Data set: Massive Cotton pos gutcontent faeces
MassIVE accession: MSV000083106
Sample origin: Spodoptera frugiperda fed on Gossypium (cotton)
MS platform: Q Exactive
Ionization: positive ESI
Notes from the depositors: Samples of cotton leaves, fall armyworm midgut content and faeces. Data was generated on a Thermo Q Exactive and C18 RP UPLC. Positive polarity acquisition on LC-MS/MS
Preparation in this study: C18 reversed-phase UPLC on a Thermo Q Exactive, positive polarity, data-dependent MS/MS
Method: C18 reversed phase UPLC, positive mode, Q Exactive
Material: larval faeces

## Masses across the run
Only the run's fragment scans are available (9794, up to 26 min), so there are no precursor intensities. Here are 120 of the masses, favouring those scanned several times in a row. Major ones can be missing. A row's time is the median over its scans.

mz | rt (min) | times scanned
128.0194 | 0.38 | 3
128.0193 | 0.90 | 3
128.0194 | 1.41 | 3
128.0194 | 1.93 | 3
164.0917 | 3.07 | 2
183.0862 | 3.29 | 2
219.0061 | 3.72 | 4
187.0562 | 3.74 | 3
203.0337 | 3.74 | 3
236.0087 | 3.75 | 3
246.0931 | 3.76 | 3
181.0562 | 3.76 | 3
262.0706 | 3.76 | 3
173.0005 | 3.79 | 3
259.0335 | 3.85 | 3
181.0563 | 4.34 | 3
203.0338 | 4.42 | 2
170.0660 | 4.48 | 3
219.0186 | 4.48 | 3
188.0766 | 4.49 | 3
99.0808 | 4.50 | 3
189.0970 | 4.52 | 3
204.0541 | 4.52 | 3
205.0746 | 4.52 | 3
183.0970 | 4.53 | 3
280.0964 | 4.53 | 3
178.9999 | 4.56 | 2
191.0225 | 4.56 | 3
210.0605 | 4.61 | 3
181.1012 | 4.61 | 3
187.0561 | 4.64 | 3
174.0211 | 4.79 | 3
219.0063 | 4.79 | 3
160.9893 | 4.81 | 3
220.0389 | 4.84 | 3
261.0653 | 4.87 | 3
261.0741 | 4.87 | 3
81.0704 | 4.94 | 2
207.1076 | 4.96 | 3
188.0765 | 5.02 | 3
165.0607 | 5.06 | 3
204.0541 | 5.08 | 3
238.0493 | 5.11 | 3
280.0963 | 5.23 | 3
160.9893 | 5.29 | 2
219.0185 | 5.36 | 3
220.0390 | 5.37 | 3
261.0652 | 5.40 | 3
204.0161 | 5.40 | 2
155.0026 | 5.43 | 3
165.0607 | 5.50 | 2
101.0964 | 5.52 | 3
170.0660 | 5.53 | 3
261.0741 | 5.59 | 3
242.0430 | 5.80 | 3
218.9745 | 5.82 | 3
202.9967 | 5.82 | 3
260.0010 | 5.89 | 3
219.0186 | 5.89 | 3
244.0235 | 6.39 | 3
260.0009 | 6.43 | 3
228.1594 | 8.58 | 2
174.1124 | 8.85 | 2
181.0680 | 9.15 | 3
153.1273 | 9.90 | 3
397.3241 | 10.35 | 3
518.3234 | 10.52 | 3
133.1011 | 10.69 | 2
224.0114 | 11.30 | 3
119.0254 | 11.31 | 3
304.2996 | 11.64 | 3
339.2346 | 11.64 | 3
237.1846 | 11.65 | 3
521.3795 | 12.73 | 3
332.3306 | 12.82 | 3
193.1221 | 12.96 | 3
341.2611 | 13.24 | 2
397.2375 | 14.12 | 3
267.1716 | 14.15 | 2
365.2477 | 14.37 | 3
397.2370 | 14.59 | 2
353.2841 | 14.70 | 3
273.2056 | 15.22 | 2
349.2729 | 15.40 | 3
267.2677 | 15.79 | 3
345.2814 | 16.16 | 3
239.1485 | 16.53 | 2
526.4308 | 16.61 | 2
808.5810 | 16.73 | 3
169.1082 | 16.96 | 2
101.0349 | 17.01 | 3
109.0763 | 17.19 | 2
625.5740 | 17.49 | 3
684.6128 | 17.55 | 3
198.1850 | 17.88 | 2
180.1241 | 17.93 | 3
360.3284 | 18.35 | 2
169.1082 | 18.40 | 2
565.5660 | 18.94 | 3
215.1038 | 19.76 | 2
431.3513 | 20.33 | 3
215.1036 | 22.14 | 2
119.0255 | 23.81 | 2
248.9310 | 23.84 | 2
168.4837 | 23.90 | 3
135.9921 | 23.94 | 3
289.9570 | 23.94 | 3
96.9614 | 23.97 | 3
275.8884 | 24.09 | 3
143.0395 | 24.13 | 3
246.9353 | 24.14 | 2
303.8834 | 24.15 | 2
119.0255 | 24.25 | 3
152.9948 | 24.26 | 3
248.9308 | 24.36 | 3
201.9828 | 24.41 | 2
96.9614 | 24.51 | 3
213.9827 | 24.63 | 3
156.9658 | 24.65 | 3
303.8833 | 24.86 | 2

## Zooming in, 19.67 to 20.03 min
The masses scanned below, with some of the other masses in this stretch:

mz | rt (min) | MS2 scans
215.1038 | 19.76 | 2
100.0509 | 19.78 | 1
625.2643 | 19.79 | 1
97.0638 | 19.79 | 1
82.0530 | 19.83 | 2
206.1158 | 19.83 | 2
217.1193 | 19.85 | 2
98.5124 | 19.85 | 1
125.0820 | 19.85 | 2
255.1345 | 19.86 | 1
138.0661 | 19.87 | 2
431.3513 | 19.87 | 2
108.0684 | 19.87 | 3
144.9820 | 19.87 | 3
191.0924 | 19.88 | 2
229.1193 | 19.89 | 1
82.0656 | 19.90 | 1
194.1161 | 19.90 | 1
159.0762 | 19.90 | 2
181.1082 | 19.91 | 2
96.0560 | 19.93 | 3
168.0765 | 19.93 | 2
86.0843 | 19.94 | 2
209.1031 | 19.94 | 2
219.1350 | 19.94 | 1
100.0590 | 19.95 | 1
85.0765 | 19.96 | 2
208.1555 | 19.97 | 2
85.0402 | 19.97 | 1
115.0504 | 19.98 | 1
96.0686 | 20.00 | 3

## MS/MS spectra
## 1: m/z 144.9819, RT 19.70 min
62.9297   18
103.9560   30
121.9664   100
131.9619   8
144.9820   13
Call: Likely inorganic or metal-containing ion. Estimated probability 0.80.

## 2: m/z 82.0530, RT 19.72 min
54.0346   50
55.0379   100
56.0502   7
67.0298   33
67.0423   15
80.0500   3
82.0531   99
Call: Small ions: 67.0298 C3H3N2+, 54.0346 C3H4N+.

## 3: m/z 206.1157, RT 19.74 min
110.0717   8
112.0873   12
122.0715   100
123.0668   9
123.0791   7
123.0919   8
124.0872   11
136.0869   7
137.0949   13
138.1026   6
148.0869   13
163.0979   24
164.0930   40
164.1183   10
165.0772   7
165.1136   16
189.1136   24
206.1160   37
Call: Small ions: 164.1183 C9H14N3+, 148.0869 C8H10N3+, 138.1026 C7H12N3+, 136.0869 C7H10N3+, 123.0668 C5H7N4+, 112.0873 C5H10N3+.

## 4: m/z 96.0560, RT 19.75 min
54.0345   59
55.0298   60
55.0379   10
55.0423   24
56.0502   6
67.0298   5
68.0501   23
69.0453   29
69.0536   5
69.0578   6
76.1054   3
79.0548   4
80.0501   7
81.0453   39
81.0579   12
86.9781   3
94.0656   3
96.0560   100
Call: Ion formula probably C4H6N3+. Estimated probability 0.70.
Peak formulas, by exact mass: 96.0560 = C4H6N3+ precursor | 69.0453 = C3H5N2+ | 67.0298 = C3H3N2+ | 56.0502 = C3H6N+ | 55.0298 = C2H3N2+ | 54.0345 = C3H4N+
Possible structures for C4H5N3 [M+H]+ (probability): 2-aminopyrimidine, Nc1ncccn1, p=14% | none of these, p=86%

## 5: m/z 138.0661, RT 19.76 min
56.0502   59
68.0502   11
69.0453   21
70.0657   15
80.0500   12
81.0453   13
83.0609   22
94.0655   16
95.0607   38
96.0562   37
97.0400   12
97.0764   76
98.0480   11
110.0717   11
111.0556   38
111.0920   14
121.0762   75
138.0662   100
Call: Composition C6H8N3O+; not identified further. Estimated probability 1.00.
Peak formulas, by exact mass: 138.0662 = C6H8N3O+ precursor | 111.0556 = C5H7N2O+ | 110.0717 = C5H8N3+ | 97.0400 = C4H5N2O+ | 96.0562 = C4H6N3+ | 95.0607 = C5H7N2+ | 83.0609 = C4H7N2+ | 81.0453 = C4H5N2+ | 80.0500 = C5H6N+ | 70.0657 = C4H8N+ | 69.0453 = C3H5N2+ | 68.0502 = C4H6N+ | 56.0502 = C3H6N+

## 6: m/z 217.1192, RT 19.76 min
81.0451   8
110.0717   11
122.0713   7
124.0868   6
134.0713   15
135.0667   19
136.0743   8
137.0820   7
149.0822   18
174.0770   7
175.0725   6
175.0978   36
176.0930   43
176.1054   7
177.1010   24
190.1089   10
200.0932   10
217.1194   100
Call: Ion formula probably C10H13N6+. Estimated probability 0.74.
Peak formulas, by exact mass: 217.1194 = C10H13N6+ precursor | 200.0932 = C10H10N5+ | 190.1089 = C9H12N5+ | 177.1010 = C8H11N5+• | 176.1054 = C9H12N4+• | 176.0930 = C8H10N5+ | 175.0978 = C9H11N4+ | 175.0725 = C7H7N6+ | 174.0770 = C8H8N5+ | 149.0822 = C7H9N4+ | 137.0820 = C6H9N4+ | 136.0743 = C6H8N4+• | 135.0667 = C6H7N4+ | 134.0713 = C7H8N3+ | 124.0868 = C6H10N3+ | 122.0713 = C6H8N3+ | 110.0717 = C5H8N3+ | 81.0451 = C4H5N2+

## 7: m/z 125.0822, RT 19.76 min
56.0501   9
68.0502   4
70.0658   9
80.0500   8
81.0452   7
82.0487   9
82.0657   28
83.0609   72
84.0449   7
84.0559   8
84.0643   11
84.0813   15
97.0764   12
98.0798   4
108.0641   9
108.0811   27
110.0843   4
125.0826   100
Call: Small ions: 108.0811 C7H10N+, 97.0764 C5H9N2+, 84.0813 C5H10N+, 84.0559 C3H6N3+, 84.0449 C4H6NO+, 83.0609 C4H7N2+, 82.0657 C5H8N+, 81.0452 C4H5N2+, 80.0500 C5H6N+, 70.0658 C4H8N+, 68.0502 C4H6N+, 56.0501 C3H6N+.

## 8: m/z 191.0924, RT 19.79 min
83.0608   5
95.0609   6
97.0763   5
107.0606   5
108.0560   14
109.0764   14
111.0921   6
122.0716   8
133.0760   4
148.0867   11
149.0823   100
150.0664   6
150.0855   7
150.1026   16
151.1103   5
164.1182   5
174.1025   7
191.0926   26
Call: Ion C9H11N4O+, likely [M+H]+ of C9H10N4O; structure open. Estimated probability 0.80.
Peak formulas, by exact mass: 191.0926 = C9H11N4O+ precursor | 150.0664 = C7H8N3O+ | 149.0823 = C7H9N4+ | 148.0867 = C8H10N3+ | 133.0760 = C8H9N2+ | 122.0716 = C6H8N3+ | 109.0764 = C6H9N2+ | 108.0560 = C5H6N3+ | 107.0606 = C6H7N2+ | 97.0763 = C5H9N2+ | 95.0609 = C5H7N2+ | 83.0608 = C4H7N2+

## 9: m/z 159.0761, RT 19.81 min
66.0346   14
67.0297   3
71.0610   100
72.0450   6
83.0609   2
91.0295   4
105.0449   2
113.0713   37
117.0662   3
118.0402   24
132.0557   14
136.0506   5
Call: Mass differences fit CH2O2 to 113.0713. Tentative formulas, best first: C6H11N2O3+, score 0.86. If right, neutral C6H10N2O3, [M+H]+. Under C6H11N2O3+: assigned product ions: 113.0713 C5H9N2O+, 91.0295 C5H3N2+, 72.0450 C3H6NO+, 71.0610 C3H7N2+, 66.0346 C4H4N+.

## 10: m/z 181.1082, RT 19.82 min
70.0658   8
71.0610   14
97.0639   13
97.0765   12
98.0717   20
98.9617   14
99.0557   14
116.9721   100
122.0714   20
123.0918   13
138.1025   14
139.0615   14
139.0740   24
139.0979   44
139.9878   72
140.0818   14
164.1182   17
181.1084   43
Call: Composition C8H13N4O+; not identified further. This ion alone may not settle the call. Estimated probability 0.98.
Peak formulas, by exact mass: 181.1084 = C8H13N4O+ precursor | 140.0818 = C6H10N3O+ | 139.0979 = C6H11N4+ | 139.0740 = C6H9N3O+• | 139.0615 = C5H7N4O+ | 138.1025 = C7H12N3+ | 123.0918 = C7H11N2+ | 122.0714 = C6H8N3+ | 99.0557 = C4H7N2O+ | 98.0717 = C4H8N3+ | 97.0765 = C5H9N2+ | 71.0610 = C3H7N2+ | 70.0658 = C4H8N+

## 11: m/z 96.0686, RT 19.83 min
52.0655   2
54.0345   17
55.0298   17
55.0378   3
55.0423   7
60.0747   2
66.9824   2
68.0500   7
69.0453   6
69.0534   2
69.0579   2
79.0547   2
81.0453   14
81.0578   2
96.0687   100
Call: Mass differences fit HCN to 69.0579. Small ions: 81.0453 C4H5N2+, 69.0453 C3H5N2+, 68.0500 C4H6N+, 55.0298 C2H3N2+, 54.0345 C3H4N+.

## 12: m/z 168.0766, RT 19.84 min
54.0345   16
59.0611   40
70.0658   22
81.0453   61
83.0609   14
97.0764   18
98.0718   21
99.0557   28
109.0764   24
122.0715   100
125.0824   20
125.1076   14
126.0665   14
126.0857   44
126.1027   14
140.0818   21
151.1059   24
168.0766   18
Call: Ion C7H10N3O2+, likely [M+H]+ of C7H9N3O2; structure open. Estimated probability 0.74.
Peak formulas, by exact mass: 168.0766 = C7H10N3O2+ precursor | 140.0818 = C6H10N3O+ | 126.0665 = C5H8N3O+ | 122.0715 = C6H8N3+ | 109.0764 = C6H9N2+ | 99.0557 = C4H7N2O+ | 98.0718 = C4H8N3+ | 97.0764 = C5H9N2+ | 83.0609 = C4H7N2+ | 81.0453 = C4H5N2+ | 70.0658 = C4H8N+ | 59.0611 = C2H7N2+ | 54.0345 = C3H4N+
Possible structures for C7H9N3O2 [M+H]+ (probability): 2-(4-amino-2-methylpyrimidin-5-yl)acetic acid, Cc1ncc(CC(=O)O)c(N)n1, p=17% | Spinacine, O=C(O)C1Cc2[nH]cnc2CN1, p=5% | none of these, p=78%

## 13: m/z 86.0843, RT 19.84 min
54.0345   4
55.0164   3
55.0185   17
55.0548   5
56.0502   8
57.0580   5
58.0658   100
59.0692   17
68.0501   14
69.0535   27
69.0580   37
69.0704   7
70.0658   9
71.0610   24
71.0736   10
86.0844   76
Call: Mass differences fit NH3 to 69.0580. Small ions: 71.0610 C3H7N2+, 70.0658 C4H8N+, 58.0658 C3H8N+, 56.0502 C3H6N+.

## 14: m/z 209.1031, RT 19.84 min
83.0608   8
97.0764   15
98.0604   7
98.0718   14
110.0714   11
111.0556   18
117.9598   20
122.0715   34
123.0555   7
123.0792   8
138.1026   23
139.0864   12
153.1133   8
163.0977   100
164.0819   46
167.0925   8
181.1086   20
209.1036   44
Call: Ion C9H13N4O2+, likely [M+H]+ of C9H12N4O2; structure open. Estimated probability 0.78.
Peak formulas, by exact mass: 209.1036 = C9H13N4O2+ precursor | 181.1086 = C8H13N4O+ | 167.0925 = C7H11N4O+ | 164.0819 = C8H10N3O+ | 163.0977 = C8H11N4+ | 153.1133 = C7H13N4+ | 139.0864 = C7H11N2O+ | 138.1026 = C7H12N3+ | 123.0555 = C6H7N2O+ | 122.0715 = C6H8N3+ | 111.0556 = C5H7N2O+ | 110.0714 = C5H8N3+ | 98.0718 = C4H8N3+ | 98.0604 = C5H8NO+ | 97.0764 = C5H9N2+ | 83.0608 = C4H7N2+

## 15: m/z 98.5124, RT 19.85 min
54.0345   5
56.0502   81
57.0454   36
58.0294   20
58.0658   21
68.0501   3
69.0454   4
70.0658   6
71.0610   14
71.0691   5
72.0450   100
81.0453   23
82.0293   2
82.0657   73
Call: No annotation.

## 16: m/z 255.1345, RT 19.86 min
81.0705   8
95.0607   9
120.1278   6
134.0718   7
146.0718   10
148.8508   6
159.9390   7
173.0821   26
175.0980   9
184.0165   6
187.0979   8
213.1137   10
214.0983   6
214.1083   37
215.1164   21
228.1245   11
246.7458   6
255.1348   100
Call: Ion formula probably C13H15N6+. This ion alone may not settle the call. Estimated probability 0.87.
Peak formulas, by exact mass: 255.1348 = C13H15N6+ precursor | 228.1245 = C12H14N5+ | 215.1164 = C11H13N5+• | 213.1137 = C12H13N4+ | 187.0979 = C10H11N4+ | 175.0980 = C9H11N4+ | 173.0821 = C9H9N4+ | 146.0718 = C8H8N3+ | 134.0718 = C7H8N3+ | 95.0607 = C5H7N2+ | 81.0705 = C6H9+

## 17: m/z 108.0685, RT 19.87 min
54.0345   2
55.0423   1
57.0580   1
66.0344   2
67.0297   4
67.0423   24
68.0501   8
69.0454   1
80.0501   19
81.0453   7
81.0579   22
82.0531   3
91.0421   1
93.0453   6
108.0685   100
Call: Mass differences fit HCN to 81.0579. Small ions: 93.0453 C5H5N2+, 81.0453 C4H5N2+, 80.0501 C5H6N+, 68.0501 C4H6N+, 67.0297 C3H3N2+, 66.0344 C4H4N+, 54.0345 C3H4N+.

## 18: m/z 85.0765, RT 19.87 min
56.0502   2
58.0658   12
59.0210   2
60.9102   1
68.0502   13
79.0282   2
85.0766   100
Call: Mass differences fit NH3 to 68.0502, HCN to 58.0658. Small ions: 68.0502 C4H6N+, 58.0658 C3H8N+, 56.0502 C3H6N+.

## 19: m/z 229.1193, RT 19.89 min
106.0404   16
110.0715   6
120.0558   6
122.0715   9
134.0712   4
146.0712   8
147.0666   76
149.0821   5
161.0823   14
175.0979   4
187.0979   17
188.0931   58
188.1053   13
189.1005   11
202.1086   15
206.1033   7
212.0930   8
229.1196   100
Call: Ion formula probably C11H13N6+. Estimated probability 0.57.
Peak formulas, by exact mass: 229.1196 = C11H13N6+ precursor | 212.0930 = C11H10N5+ | 202.1086 = C10H12N5+ | 189.1005 = C9H11N5+• | 188.1053 = C10H12N4+• | 188.0931 = C9H10N5+ | 187.0979 = C10H11N4+ | 175.0979 = C9H11N4+ | 161.0823 = C8H9N4+ | 149.0821 = C7H9N4+ | 147.0666 = C7H7N4+ | 146.0712 = C8H8N3+ | 134.0712 = C7H8N3+ | 122.0715 = C6H8N3+ | 120.0558 = C6H6N3+ | 110.0715 = C5H8N3+ | 106.0404 = C5H4N3+

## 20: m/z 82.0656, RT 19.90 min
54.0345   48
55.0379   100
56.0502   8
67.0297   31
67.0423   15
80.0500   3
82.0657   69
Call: Ion C5H8N+, likely [M+H]+ of C5H7N; structure open.

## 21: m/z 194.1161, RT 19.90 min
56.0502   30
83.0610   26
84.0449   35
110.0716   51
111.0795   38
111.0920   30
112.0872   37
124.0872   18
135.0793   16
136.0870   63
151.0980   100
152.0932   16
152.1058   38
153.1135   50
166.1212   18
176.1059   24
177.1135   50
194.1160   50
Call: Mass differences fit H2O to 176.1059, CO to 166.1212, C2H2O to 152.1058. Small ions: 153.1135 C7H13N4+, 136.0870 C7H10N3+, 124.0872 C6H10N3+, 84.0449 C4H6NO+, 56.0502 C3H6N+.

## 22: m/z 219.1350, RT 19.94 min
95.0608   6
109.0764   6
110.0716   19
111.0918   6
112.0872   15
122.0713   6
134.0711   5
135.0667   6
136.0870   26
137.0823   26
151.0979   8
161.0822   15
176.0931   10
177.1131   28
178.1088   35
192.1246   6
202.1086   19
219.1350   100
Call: Ion formula probably C10H15N6+. Estimated probability 0.74.
Peak formulas, by exact mass: 219.1350 = C10H15N6+ precursor | 202.1086 = C10H12N5+ | 192.1246 = C9H14N5+ | 178.1088 = C8H12N5+ | 176.0931 = C8H10N5+ | 161.0822 = C8H9N4+ | 151.0979 = C7H11N4+ | 137.0823 = C6H9N4+ | 136.0870 = C7H10N3+ | 135.0667 = C6H7N4+ | 134.0711 = C7H8N3+ | 122.0713 = C6H8N3+ | 112.0872 = C5H10N3+ | 111.0918 = C6H11N2+ | 110.0716 = C5H8N3+ | 109.0764 = C6H9N2+ | 95.0608 = C5H7N2+

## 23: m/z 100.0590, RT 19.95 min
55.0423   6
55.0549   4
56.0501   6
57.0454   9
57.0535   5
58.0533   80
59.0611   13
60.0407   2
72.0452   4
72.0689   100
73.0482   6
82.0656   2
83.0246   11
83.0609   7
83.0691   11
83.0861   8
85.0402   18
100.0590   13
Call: No confident match or formula.

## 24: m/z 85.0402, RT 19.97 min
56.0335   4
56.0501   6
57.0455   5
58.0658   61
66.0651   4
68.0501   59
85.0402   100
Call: Small ions: 57.0455 C2H5N2+.

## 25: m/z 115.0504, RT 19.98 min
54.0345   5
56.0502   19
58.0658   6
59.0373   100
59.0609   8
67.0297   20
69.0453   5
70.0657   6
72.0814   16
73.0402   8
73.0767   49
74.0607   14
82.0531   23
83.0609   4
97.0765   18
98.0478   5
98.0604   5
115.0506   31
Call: Ion formula probably C4H7N2O2+. Estimated probability 0.62.
Peak formulas, by exact mass: 115.0506 = C4H7N2O2+ precursor | 73.0402 = C2H5N2O+ | 69.0453 = C3H5N2+ | 67.0297 = C3H3N2+ | 59.0609 = C2H7N2+ | 56.0502 = C3H6N+ | 54.0345 = C3H4N+

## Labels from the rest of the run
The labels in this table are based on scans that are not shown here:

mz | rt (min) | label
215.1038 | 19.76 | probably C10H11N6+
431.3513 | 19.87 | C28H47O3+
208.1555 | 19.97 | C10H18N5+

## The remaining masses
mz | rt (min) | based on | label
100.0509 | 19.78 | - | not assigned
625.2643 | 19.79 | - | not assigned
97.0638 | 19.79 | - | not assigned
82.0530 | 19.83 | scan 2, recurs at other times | not assigned (perhaps background, or a peak's tail)
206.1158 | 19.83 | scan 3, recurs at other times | not assigned (perhaps background, or a peak's tail)
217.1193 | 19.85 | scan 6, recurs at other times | tentatively C10H13N6+ (perhaps background, or a peak's tail)
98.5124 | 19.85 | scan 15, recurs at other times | not assigned (perhaps background, or a peak's tail)
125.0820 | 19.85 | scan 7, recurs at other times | not assigned (perhaps background, or a peak's tail)
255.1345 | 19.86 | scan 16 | tentatively C13H15N6+
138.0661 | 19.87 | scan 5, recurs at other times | C6H8N3O+ (perhaps background, or a peak's tail)
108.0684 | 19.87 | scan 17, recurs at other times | not assigned (perhaps background, or a peak's tail)
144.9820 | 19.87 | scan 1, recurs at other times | probably an inorganic or metal-containing ion (perhaps background, or a peak's tail)
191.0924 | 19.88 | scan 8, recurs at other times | probably C9H10N4O [M+H]+ (perhaps background, or a peak's tail)
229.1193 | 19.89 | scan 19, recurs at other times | tentatively C11H13N6+ (perhaps background, or a peak's tail)
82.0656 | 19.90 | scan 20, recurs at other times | probably C5H7N [M+H]+ (perhaps background, or a peak's tail)
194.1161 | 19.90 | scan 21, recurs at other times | not assigned (perhaps background, or a peak's tail)
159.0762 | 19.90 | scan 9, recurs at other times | not assigned (perhaps background, or a peak's tail)
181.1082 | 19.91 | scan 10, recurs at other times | probably C8H13N4O+ (perhaps background, or a peak's tail)
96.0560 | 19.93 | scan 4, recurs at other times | tentatively C4H6N3+ (perhaps background, or a peak's tail)
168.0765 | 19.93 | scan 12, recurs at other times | probably C7H9N3O2 [M+H]+ (perhaps background, or a peak's tail)
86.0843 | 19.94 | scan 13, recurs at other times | not assigned (perhaps background, or a peak's tail)
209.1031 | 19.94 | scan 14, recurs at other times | probably C9H12N4O2 [M+H]+ (perhaps background, or a peak's tail)
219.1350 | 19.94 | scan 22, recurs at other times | tentatively C10H15N6+ (perhaps background, or a peak's tail)
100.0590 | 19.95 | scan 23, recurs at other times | not assigned (perhaps background, or a peak's tail)
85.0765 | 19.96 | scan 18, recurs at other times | not assigned (perhaps background, or a peak's tail)
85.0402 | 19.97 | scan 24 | not assigned
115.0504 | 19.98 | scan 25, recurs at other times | tentatively C4H7N2O2+ (perhaps background, or a peak's tail)
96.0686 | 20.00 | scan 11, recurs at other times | not assigned (perhaps background, or a peak's tail)